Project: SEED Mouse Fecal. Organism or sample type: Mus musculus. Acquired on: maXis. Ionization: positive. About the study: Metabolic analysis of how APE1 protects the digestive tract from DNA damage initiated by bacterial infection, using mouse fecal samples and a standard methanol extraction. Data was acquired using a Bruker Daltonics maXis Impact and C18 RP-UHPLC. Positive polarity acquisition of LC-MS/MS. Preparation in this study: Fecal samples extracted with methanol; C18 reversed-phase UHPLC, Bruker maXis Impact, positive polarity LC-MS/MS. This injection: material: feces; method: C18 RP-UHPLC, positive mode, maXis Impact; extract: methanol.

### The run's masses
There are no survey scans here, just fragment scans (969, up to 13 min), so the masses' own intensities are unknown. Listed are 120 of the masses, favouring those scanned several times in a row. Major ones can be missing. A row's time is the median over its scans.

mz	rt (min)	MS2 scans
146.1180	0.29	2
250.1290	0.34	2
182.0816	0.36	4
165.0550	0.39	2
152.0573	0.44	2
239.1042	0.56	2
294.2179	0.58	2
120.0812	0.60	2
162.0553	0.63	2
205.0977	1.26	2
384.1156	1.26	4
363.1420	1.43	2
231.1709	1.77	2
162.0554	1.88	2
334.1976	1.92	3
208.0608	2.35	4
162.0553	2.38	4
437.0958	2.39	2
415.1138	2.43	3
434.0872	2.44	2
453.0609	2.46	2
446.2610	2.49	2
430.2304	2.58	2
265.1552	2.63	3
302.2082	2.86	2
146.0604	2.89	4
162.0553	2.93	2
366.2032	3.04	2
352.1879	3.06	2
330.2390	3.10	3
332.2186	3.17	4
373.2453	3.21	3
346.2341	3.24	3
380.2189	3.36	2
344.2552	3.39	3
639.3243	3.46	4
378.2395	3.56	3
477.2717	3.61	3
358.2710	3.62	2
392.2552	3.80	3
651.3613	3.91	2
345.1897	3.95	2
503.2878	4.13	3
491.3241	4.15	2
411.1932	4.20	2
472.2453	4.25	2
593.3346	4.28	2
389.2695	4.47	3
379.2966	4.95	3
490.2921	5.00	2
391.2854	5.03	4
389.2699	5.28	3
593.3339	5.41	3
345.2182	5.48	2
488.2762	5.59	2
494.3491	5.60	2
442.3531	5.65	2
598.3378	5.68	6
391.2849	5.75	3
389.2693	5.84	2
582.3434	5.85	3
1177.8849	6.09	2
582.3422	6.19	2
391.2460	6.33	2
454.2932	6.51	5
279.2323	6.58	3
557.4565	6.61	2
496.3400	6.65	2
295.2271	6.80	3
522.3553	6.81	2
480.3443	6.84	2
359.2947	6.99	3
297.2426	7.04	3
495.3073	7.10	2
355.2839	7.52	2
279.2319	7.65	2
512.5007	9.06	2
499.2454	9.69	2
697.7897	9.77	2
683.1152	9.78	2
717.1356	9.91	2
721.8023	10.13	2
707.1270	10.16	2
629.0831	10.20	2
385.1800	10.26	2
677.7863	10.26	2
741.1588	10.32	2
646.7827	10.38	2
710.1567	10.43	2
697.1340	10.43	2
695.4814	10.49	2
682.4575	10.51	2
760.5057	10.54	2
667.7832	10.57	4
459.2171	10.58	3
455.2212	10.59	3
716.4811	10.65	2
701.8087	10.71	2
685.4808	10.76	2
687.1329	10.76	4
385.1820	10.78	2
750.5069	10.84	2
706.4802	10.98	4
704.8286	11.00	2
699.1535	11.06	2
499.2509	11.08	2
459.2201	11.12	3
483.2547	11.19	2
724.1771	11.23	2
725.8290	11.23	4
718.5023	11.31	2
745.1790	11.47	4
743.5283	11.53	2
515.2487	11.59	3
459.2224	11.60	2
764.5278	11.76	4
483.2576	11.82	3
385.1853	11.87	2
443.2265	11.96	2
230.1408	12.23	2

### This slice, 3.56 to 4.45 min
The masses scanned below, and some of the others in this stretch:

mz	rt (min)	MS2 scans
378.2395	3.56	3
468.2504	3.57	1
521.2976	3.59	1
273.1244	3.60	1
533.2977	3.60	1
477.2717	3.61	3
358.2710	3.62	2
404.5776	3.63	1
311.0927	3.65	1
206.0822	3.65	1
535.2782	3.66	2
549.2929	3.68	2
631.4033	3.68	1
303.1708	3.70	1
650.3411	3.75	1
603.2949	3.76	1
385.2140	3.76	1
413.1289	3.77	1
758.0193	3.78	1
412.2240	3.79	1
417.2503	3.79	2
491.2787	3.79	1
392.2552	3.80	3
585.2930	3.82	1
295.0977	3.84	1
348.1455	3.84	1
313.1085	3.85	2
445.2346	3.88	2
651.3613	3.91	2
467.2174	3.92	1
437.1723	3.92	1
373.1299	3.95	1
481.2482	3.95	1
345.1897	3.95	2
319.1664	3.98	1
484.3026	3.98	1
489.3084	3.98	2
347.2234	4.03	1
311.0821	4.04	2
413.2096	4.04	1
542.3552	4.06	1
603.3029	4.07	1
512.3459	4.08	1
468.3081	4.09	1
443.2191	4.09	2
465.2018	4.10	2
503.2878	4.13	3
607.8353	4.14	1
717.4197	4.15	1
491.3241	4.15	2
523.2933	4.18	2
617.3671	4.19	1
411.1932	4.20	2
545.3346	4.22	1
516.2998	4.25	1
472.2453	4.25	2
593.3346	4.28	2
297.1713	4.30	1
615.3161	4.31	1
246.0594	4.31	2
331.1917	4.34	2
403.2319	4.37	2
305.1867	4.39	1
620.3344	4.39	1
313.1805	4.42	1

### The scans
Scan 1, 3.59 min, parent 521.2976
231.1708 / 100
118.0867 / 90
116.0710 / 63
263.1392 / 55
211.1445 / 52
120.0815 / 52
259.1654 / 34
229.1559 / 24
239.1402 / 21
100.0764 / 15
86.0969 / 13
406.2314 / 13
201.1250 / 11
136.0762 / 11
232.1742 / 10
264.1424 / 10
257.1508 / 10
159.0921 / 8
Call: Tentative composition C26H41N4O7+. Confidence 0.51.
Peaks:
263.1392 C14H19N2O3+
259.1654 C12H23N2O4+
257.1508 C12H21N2O4+
239.1402 C12H19N2O3+
231.1708 C11H23N2O3+
229.1559 C11H21N2O3+
211.1445 C11H19N2O2+
201.1250 C9H17N2O3+
159.0921 C10H11N2+
136.0762 C8H10NO+
120.0815 C8H10N+
118.0867 C5H12NO2+
116.0710 C5H10NO2+
100.0764 C5H10NO+
86.0969 C5H12N+

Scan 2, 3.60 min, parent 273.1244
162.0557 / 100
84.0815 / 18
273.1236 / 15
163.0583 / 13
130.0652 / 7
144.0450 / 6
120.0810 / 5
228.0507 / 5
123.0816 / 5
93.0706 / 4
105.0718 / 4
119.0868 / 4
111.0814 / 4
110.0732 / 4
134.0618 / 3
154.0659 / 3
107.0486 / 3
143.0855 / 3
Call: Fragments with one fitting formula: 130.0652 C9H8N+, 120.0810 C8H10N+, 84.0815 C5H10N+. Tentative formulas, best first: C15H17N2O3+, score 0.35.

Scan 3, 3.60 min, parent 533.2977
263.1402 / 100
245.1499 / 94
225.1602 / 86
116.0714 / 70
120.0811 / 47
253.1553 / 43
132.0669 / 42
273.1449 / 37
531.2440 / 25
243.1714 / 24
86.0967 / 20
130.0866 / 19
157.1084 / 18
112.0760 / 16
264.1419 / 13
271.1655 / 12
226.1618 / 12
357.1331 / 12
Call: Tentative composition C27H41N4O7+. Confidence 0.58.
Peaks:
357.1331 C20H21O6+
273.1449 C12H21N2O5+
271.1655 C13H23N2O4+
263.1402 C14H19N2O3+
253.1553 C13H21N2O3+
245.1499 C11H21N2O4+
243.1714 C12H23N2O3+
225.1602 C12H21N2O2+
157.1084 C6H13N4O+
130.0866 C6H12NO2+
120.0811 C8H10N+
116.0714 C5H10NO2+
112.0760 C6H10NO+
86.0967 C5H12N+

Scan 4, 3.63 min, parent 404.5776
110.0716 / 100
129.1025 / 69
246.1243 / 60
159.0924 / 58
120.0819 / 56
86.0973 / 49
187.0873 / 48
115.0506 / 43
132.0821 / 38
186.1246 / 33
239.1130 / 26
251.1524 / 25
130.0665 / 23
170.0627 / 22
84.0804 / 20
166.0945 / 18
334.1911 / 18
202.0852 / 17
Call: Fragments with one fitting formula: 159.0924 C10H11N2+, 120.0819 C8H10N+, 115.0506 C4H7N2O2+, 86.0973 C5H12N+, 84.0804 C5H10N+.

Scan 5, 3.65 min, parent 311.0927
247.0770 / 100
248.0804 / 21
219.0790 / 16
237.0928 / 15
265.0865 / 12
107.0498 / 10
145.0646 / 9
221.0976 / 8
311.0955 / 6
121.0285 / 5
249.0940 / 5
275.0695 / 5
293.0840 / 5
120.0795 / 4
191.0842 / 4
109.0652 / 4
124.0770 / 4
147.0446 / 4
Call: C18H15O5+; most likely C18H14O5 as [M+H]+. No structure assigned. Confidence 0.87.
Peaks:
311.0955 precursor
275.0695 C18H11O3+
265.0865 C17H13O3+
247.0770 C17H11O2+
237.0928 C16H13O2+
221.0976 C16H13O+
145.0646 C10H9O+
121.0285 C7H5O2+
109.0652 C7H9O+
107.0498 C7H7O+

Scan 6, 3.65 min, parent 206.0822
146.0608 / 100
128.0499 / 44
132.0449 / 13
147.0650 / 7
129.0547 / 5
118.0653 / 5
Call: [M+H]+ of C11H11NO3; best candidate, uncertain: Methyl oxindole-3-acetate, COC(=O)CC1C(=O)Nc2ccccc21. Confidence 0.70. Likely class: Indoles and derivatives.
Candidates for C11H11NO3 [M+H]+, with the chance of each:
0.70 Methyl oxindole-3-acetate, COC(=O)CC1C(=O)Nc2ccccc21
0.04 2-(4-oxo-2,3-dihydro-1H-quinolin-2-yl)acetic acid, O=C(O)CC1CC(=O)c2ccccc2N1
0.26 not listed
Peaks:
146.0608 C9H8NO+
132.0449 C8H6NO+
128.0499 C9H6N+
118.0653 C8H8N+

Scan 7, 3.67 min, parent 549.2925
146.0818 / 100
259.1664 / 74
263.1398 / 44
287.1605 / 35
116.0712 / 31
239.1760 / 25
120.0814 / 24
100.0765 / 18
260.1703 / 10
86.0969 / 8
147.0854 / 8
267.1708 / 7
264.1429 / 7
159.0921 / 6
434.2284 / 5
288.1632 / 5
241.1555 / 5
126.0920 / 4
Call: Tentative composition C27H41N4O8+. Confidence 0.63.
Peaks:
434.2284 C22H32N3O6+
287.1605 C13H23N2O5+
267.1708 C14H23N2O3+
263.1398 C14H19N2O3+
259.1664 C12H23N2O4+
241.1555 C12H21N2O3+
239.1760 C13H23N2O2+
159.0921 C10H11N2+
146.0818 C6H12NO3+
120.0814 C8H10N+
116.0712 C5H10NO2+
100.0765 C5H10NO+
86.0969 C5H12N+

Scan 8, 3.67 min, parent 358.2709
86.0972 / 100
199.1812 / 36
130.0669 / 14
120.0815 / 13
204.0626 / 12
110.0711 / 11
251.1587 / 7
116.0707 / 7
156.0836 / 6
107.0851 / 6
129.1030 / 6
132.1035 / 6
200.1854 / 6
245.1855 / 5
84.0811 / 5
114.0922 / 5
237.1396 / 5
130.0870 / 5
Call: Tentatively Leu-leu-leu, CC(C)CC(N)C(=O)NC(CC(C)C)C(=O)NC(CC(C)C)C(=O)O or a related isomer (C18H35N3O4, [M+H]+). Confidence 0.51.
Candidates for C18H35N3O4 [M+H]+, with the chance of each:
0.19 Leu-leu-leu, CC(C)CC(N)C(=O)NC(CC(C)C)C(=O)NC(CC(C)C)C(=O)O
0.05 Ile-Ile-Ile, CCC(C)C(N)C(=O)NC(C(=O)NC(C(=O)O)C(C)CC)C(C)CC
0.76 not listed
Peaks:
245.1855 C12H25N2O3+
199.1812 C11H23N2O+
130.0870 C6H12NO2+
129.1030 C6H13N2O+
120.0815 C8H10N+
116.0707 C5H10NO2+
114.0922 C6H12NO+
110.0711 C5H8N3+
107.0851 C8H11+
86.0972 C5H12N+
84.0811 C5H10N+

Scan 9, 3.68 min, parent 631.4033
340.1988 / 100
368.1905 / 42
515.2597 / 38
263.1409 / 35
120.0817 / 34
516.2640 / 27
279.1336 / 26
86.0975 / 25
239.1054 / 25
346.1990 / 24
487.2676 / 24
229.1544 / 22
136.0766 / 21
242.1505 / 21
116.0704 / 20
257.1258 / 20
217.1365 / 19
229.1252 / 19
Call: C29H55N6O9+; most likely C29H54N6O9 as [M+H]+. No structure assigned. This scan alone may not settle the call. Confidence 0.77.
Peaks:
515.2597 C22H37N5O9+•
487.2676 C23H39N2O9+
346.1990 C15H28N3O6+
279.1336 C14H19N2O4+
263.1409 C14H19N2O3+
257.1258 C10H17N4O4+
242.1505 C11H20N3O3+
239.1054 C12H11N6+
229.1544 C11H21N2O3+
136.0766 C8H10NO+
120.0817 C8H10N+
116.0704 C5H10NO2+
86.0975 C5H12N+

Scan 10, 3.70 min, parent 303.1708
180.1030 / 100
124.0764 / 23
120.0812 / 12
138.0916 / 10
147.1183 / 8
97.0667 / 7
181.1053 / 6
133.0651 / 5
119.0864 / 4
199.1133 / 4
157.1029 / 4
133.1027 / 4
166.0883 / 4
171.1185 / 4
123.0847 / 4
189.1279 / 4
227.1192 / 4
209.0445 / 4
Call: C17H23N2O3+; most likely C17H22N2O3 as [M+H]+. No structure assigned. Confidence 0.79.
Peaks:
199.1133 C14H15O+
180.1030 C10H14NO2+
138.0916 C8H12NO+
133.0651 C9H9O+
124.0764 C7H10NO+
120.0812 C8H10N+
119.0864 C9H11+

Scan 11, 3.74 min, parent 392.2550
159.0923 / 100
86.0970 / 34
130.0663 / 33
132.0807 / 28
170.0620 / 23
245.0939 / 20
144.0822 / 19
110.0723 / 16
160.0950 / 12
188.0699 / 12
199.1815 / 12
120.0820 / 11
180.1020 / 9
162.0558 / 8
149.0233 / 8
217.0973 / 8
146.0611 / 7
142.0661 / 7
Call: C21H34N3O4+; most likely C21H33N3O4 as [M+H]+. No structure assigned. Confidence 0.87.
Candidates for C21H33N3O4 [M+H]+, with the chance of each:
0.08 Leu-Leu-Phe, CC(C)CC(N)C(=O)NC(CC(C)C)C(=O)NC(Cc1ccccc1)C(=O)O
0.04 Ile-Leu-Phe, CCC(C)C(N)C(=O)NC(CC(C)C)C(=O)NC(Cc1ccccc1)C(=O)O
0.03 Leu-Ile-Phe, CCC(C)C(NC(=O)C(N)CC(C)C)C(=O)NC(Cc1ccccc1)C(=O)O
0.85 not listed
Peaks:
217.0973 C12H13N2O2+
199.1815 C11H23N2O+
188.0699 C11H10NO2+
180.1020 C10H14NO2+
162.0558 C9H8NO2+
159.0923 C10H11N2+
149.0233 C8H5O3+
146.0611 C9H8NO+
142.0661 C10H8N+
132.0807 C9H10N+
130.0663 C9H8N+
120.0820 C8H10N+
110.0723 C5H8N3+
86.0970 C5H12N+

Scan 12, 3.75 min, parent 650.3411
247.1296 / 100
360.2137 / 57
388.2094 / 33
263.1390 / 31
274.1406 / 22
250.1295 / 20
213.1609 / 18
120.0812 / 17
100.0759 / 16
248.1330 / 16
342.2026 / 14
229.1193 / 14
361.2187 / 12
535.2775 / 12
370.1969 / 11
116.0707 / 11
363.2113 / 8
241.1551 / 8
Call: C31H48N5O10+; most likely C31H47N5O10 as [M+H]+. No structure assigned. Confidence 0.80.
Peaks:
535.2775 C26H39N4O8+
388.2094 C17H30N3O7+
370.1969 C17H28N3O6+
360.2137 C16H30N3O6+
342.2026 C16H28N3O5+
274.1406 C11H20N3O5+
263.1390 C14H19N2O3+
247.1296 C10H19N2O5+
241.1551 C12H21N2O3+
229.1193 C10H17N2O4+
213.1609 C11H21N2O2+
120.0812 C8H10N+
116.0707 C5H10NO2+
100.0759 C5H10NO+

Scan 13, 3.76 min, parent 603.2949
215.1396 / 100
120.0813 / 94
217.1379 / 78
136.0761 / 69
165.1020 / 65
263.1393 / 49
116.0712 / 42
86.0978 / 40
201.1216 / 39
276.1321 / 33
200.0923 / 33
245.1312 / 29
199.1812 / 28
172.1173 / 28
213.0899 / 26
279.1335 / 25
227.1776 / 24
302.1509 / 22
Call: Fragments with one fitting formula: 120.0813 C8H10N+, 116.0712 C5H10NO2+.

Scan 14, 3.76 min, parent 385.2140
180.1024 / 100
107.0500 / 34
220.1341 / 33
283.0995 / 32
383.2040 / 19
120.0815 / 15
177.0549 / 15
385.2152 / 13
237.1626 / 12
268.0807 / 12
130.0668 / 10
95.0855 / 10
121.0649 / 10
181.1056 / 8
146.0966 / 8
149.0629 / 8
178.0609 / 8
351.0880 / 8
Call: The ion is C22H29N2O4+. This scan alone may not settle the call. Confidence 0.91.
Peaks:
385.2152 precursor
220.1341 C13H18NO2+
180.1024 C10H14NO2+
177.0549 C10H9O3+
146.0966 C10H12N+
121.0649 C8H9O+
120.0815 C8H10N+
107.0500 C7H7O+
95.0855 C7H11+

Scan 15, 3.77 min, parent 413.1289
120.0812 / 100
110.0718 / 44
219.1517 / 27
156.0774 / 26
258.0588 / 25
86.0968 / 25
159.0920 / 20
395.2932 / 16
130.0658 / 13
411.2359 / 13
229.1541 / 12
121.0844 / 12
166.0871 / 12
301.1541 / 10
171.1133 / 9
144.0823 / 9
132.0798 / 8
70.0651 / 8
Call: Fragments with one fitting formula: 159.0920 C10H11N2+, 130.0658 C9H8N+, 120.0812 C8H10N+, 86.0968 C5H12N+, 70.0651 C4H8N+.

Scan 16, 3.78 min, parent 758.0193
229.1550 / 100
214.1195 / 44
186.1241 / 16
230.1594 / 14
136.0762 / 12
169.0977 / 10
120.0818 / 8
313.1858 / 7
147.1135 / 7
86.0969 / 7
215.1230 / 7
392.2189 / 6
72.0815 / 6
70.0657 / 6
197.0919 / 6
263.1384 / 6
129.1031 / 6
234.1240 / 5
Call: Fragments with one fitting formula: 129.1031 C6H13N2O+, 120.0818 C8H10N+, 86.0969 C5H12N+, 72.0815 C4H10N+, 70.0657 C4H8N+.

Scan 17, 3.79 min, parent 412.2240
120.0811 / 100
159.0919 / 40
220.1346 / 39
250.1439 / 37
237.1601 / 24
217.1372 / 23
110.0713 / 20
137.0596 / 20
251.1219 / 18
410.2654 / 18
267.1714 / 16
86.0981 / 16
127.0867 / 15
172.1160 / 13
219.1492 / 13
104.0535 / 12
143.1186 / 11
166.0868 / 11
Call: Fragments with one fitting formula: 159.0919 C10H11N2+, 143.1186 C7H15N2O+, 120.0811 C8H10N+, 110.0713 C5H8N3+.

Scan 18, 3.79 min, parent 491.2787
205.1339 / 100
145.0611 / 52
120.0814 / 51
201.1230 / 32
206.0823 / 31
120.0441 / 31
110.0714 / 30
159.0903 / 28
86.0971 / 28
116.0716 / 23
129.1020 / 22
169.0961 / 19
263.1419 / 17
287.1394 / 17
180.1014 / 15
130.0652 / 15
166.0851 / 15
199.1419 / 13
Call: Fragments with one fitting formula: 145.0611 C5H9N2O3+, 130.0652 C9H8N+, 120.0814 C8H10N+, 116.0716 C5H10NO2+, 86.0971 C5H12N+.

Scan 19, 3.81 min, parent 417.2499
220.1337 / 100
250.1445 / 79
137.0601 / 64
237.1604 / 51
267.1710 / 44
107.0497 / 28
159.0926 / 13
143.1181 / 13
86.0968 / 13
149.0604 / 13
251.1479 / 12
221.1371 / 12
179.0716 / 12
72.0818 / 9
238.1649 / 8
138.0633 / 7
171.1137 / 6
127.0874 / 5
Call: C22H33N4O4+; most likely C22H32N4O4 as [M+H]+. No structure assigned. This scan alone may not settle the call. Confidence 0.93.
Candidates for C22H32N4O4 [M+H]+, with the chance of each:
0.07 CC(C)CC(NC(=O)C(Cc1c[nH]c2ccccc12)NC(=O)C(N)C(C)C)C(=O)O
0.04 CCC(C)C(NC(=O)C(Cc1c[nH]c2ccccc12)NC(=O)C(N)C(C)C)C(=O)O
0.89 not listed
Peaks:
267.1710 C14H23N2O3+
250.1445 C14H20NO3+
237.1604 C13H21N2O2+
220.1337 C13H18NO2+
179.0716 C10H11O3+
171.1137 C8H15N2O2+
159.0926 C10H11N2+
149.0604 C9H9O2+
143.1181 C7H15N2O+
137.0601 C8H9O2+
127.0874 C6H11N2O+
107.0497 C7H7O+
86.0968 C5H12N+
72.0818 C4H10N+

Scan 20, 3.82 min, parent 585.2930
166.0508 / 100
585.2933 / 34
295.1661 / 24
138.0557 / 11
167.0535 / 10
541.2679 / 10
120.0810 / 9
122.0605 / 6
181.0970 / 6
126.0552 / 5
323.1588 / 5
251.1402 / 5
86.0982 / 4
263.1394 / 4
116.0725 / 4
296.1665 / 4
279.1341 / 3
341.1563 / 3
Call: Fragments with one fitting formula: 138.0557 C7H8NO2+, 122.0605 C7H8NO+, 120.0810 C8H10N+.

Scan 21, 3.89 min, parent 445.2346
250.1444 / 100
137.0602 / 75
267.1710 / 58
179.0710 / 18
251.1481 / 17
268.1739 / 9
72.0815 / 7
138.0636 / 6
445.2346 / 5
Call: [M+H]+ of C24H32N2O6; best candidate, uncertain: JBIR-94, COc1cc(CCC(=O)NCCCCNC(=O)CCc2ccc(O)c(OC)c2)ccc1O. Confidence 0.69.
Candidates for C24H32N2O6 [M+H]+, with the chance of each:
0.69 JBIR-94, COc1cc(CCC(=O)NCCCCNC(=O)CCc2ccc(O)c(OC)c2)ccc1O
0.31 not listed
Peaks:
445.2346 precursor
267.1710 C14H23N2O3+
250.1444 C14H20NO3+
179.0710 C10H11O3+
137.0602 C8H9O2+
72.0815 C4H10N+

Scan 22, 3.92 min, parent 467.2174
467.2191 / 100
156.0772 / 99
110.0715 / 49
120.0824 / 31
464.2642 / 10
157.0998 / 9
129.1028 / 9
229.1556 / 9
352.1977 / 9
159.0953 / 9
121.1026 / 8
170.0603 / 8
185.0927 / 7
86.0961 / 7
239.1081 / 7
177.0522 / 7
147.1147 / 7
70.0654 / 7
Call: Elutes with scan 21, and the two masses fit one molecule, C24H32N2O6, as [M+H]+ there and [M+Na]+ here. That would make the ion C24H32N2NaO6+.

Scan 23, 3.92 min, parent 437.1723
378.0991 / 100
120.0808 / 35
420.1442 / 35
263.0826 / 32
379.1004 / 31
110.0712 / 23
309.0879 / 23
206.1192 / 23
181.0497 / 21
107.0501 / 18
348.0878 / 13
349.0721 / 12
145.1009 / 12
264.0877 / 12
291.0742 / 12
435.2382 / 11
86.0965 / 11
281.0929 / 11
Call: Mass differences fit C3H9N to 378.0991. Fragments with one fitting formula: 145.1009 C11H13+, 120.0808 C8H10N+, 110.0712 C5H8N3+, 107.0501 C7H7O+, 86.0965 C5H12N+. Tentative formulas, best first: C24H25N2O6+, score 0.48.

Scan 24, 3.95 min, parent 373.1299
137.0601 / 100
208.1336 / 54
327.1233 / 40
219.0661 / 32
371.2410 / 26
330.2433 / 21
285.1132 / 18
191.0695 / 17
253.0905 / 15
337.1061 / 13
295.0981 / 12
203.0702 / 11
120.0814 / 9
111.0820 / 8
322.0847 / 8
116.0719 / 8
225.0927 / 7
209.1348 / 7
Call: C20H21O7+; most likely C20H20O7 as [M+H]+. No structure assigned. This scan alone may not settle the call. Confidence 0.85.
Peaks:
337.1061 C20H17O5+
327.1233 C19H19O5+
295.0981 C18H15O4+
285.1132 C17H17O4+
225.0927 C15H13O2+
219.0661 C12H11O4+
203.0702 C12H11O3+
137.0601 C8H9O2+

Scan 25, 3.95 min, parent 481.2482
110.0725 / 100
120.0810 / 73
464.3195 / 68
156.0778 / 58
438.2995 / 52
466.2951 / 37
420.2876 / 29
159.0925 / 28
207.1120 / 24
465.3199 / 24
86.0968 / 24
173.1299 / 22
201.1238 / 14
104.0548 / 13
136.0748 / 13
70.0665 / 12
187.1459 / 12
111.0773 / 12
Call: Fragments with one fitting formula: 120.0810 C8H10N+, 86.0968 C5H12N+.

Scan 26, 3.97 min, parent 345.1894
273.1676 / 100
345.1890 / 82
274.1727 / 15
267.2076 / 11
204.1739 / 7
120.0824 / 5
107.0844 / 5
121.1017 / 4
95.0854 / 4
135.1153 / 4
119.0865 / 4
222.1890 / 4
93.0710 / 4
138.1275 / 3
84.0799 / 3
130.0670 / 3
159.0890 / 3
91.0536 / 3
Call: C15H30NaO7+; most likely C15H30O7 as [M+Na]+. No structure assigned. This scan alone may not settle the call. Confidence 0.87.
Candidates for C15H30O7 [M+Na]+, with the chance of each:
0.33 CCCCOCCOCCOCCOCCOCCC(=O)O
0.67 not listed
Peaks:
345.1890 precursor
273.1676 C12H26NaO5+
121.1017 C9H13+

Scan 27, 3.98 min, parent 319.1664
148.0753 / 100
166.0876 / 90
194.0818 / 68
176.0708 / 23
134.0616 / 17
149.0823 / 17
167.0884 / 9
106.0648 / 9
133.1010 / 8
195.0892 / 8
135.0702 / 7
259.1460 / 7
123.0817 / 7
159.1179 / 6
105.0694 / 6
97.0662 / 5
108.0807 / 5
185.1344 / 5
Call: C17H23N2O4+; most likely C17H22N2O4 as [M+H]+. No structure assigned. Confidence 0.85.
Peaks:
259.1460 C15H19N2O2+
194.0818 C10H12NO3+
176.0708 C10H10NO2+
166.0876 C9H12NO2+
159.1179 C12H15+
148.0753 C9H10NO+
133.1010 C10H13+
123.0817 C8H11O+
108.0807 C7H10N+
106.0648 C7H8N+
105.0694 C8H9+

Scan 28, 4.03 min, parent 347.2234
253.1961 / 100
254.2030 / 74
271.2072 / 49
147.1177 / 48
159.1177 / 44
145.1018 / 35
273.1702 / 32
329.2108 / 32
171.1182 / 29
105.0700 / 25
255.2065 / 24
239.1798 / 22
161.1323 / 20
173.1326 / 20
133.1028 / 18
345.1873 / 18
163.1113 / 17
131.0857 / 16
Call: The ion is C21H31O4+. Confidence 0.99. Likely class: Steroids and steroid derivatives.
Peaks:
329.2108 C21H29O3+
271.2072 C19H27O+
254.2030 C19H26+•
253.1961 C19H25+
239.1798 C18H23+
173.1326 C13H17+
171.1182 C13H15+
163.1113 C11H15O+
161.1323 C12H17+
159.1177 C12H15+
147.1177 C11H15+
145.1018 C11H13+
131.0857 C10H11+
105.0700 C8H9+

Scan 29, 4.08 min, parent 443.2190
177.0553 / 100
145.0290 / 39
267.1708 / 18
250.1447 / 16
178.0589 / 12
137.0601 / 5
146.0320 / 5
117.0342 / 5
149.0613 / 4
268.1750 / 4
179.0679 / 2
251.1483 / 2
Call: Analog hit: Diferuloyl putrescine | COc1cc(C=CC(=O)NCCCCNC(=O)C=Cc2ccc(O)c(OC)c2)ccc1O | [M+H]+ | delta +2.0157 | +H2. Formula C24H30N2O6, [M+H]+. Suggests two more hydrogens (a reduced form). The scaffold is a hypothesis.
Peaks:
267.1708 C14H23N2O3+
250.1447 C14H20NO3+
177.0553 C10H9O3+
145.0290 C9H5O2+
117.0342 C8H5O+

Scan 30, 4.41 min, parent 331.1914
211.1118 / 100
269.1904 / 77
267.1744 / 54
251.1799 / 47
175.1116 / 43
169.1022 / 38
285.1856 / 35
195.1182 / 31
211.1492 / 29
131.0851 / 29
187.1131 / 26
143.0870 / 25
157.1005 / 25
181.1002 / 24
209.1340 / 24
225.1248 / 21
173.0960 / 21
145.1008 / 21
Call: The ion is C20H27O4+. Confidence 0.99.
Peaks:
285.1856 C19H25O2+
269.1904 C19H25O+
267.1744 C19H23O+
251.1799 C19H23+
211.1492 C16H19+
211.1118 C15H15O+
209.1340 C16H17+
195.1182 C15H15+
187.1131 C13H15O+
175.1116 C12H15O+
173.0960 C12H13O+
169.1022 C13H13+
145.1008 C11H13+
131.0851 C10H11+

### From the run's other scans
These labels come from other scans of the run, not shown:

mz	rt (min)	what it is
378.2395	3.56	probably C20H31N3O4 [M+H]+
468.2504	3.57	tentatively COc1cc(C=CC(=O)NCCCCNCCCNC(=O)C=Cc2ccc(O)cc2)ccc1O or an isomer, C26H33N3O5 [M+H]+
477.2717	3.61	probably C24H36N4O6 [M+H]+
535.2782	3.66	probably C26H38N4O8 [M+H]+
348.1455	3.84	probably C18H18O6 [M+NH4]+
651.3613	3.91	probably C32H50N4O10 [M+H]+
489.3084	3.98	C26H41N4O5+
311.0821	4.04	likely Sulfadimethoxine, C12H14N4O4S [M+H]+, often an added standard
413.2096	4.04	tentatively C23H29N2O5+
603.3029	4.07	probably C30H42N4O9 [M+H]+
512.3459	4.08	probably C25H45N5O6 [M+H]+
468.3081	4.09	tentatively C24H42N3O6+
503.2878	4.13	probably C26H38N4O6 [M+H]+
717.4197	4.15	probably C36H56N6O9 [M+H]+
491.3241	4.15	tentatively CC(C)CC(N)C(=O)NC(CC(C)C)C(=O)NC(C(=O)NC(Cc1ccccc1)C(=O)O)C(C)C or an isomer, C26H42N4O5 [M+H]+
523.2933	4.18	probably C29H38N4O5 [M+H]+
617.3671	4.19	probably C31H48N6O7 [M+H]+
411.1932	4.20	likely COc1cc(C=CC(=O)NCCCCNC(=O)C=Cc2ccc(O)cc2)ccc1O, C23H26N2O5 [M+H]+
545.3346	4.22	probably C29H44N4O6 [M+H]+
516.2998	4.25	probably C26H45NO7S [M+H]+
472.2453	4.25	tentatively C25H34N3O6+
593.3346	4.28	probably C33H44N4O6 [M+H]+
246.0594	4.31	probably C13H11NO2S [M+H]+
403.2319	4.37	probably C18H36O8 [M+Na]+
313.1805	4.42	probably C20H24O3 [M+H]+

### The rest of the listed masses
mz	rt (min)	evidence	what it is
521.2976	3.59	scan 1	tentatively C26H41N4O7+
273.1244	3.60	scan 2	unlabelled
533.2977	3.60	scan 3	tentatively C27H41N4O7+
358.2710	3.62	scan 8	tentatively Leu-leu-leu or an isomer, C18H35N3O4 [M+H]+
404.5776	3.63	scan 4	unlabelled
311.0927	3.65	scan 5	probably C18H14O5 [M+H]+
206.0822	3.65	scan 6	tentatively Methyl oxindole-3-acetate, C11H11NO3 [M+H]+
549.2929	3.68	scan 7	tentatively C27H41N4O8+
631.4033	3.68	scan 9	probably C29H54N6O9 [M+H]+
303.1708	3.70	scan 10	probably C17H22N2O3 [M+H]+
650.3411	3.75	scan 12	probably C31H47N5O10 [M+H]+
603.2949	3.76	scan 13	unlabelled
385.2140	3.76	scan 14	probably C22H29N2O4+
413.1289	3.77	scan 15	unlabelled
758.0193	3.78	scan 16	unlabelled
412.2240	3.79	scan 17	unlabelled
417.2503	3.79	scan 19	probably C22H32N4O4 [M+H]+
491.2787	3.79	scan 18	unlabelled
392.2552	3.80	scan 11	probably C21H33N3O4 [M+H]+
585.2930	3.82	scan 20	unlabelled
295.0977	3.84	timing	probably [M+H-2H2O]+ of the molecule that gives 348.1455 (C18H18O6)
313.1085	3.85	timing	probably [M+H-H2O]+ of the molecule that gives 348.1455 (C18H18O6)
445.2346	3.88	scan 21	tentatively JBIR-94, C24H32N2O6 [M+H]+
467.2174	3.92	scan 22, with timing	probably [M+Na]+ of the molecule that gives 445.2346 (tentatively JBIR-94)
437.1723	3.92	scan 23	unlabelled
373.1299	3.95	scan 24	probably C20H20O7 [M+H]+
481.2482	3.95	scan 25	unlabelled
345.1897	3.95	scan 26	probably C15H30O7 [M+Na]+
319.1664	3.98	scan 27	probably C17H22N2O4 [M+H]+
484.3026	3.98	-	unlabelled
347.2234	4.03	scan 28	C21H31O4+
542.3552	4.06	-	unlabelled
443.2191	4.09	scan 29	probably C24H30N2O6 [M+H]+
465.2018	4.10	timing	probably [M+Na]+ of the molecule that gives 443.2191 (C24H30N2O6)
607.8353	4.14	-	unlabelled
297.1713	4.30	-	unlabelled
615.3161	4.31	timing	probably [M+Na]+ of the molecule that gives 593.3346 (C33H44N4O6)
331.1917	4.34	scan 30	C20H27O4+
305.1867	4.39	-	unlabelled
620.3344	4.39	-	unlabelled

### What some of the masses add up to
- At 3.84 min, 3 masses probably come from one molecule, C18H18O6: 348.1455 [M+NH4]+, 313.1085 [M+H-H2O]+ and 295.0977 [M+H-2H2O]+.
- At 3.88 min, 2 masses probably come from one molecule, tentatively JBIR-94 (C24H32N2O6): 445.2346 [M+H]+ and 467.2174 [M+Na]+.
- At 4.09 min, 2 masses probably come from one molecule, C24H30N2O6: 443.2191 [M+H]+ and 465.2018 [M+Na]+.
- At 4.28 min, 2 masses probably come from one molecule, C33H44N4O6: 593.3346 [M+H]+ and 615.3161 [M+Na]+.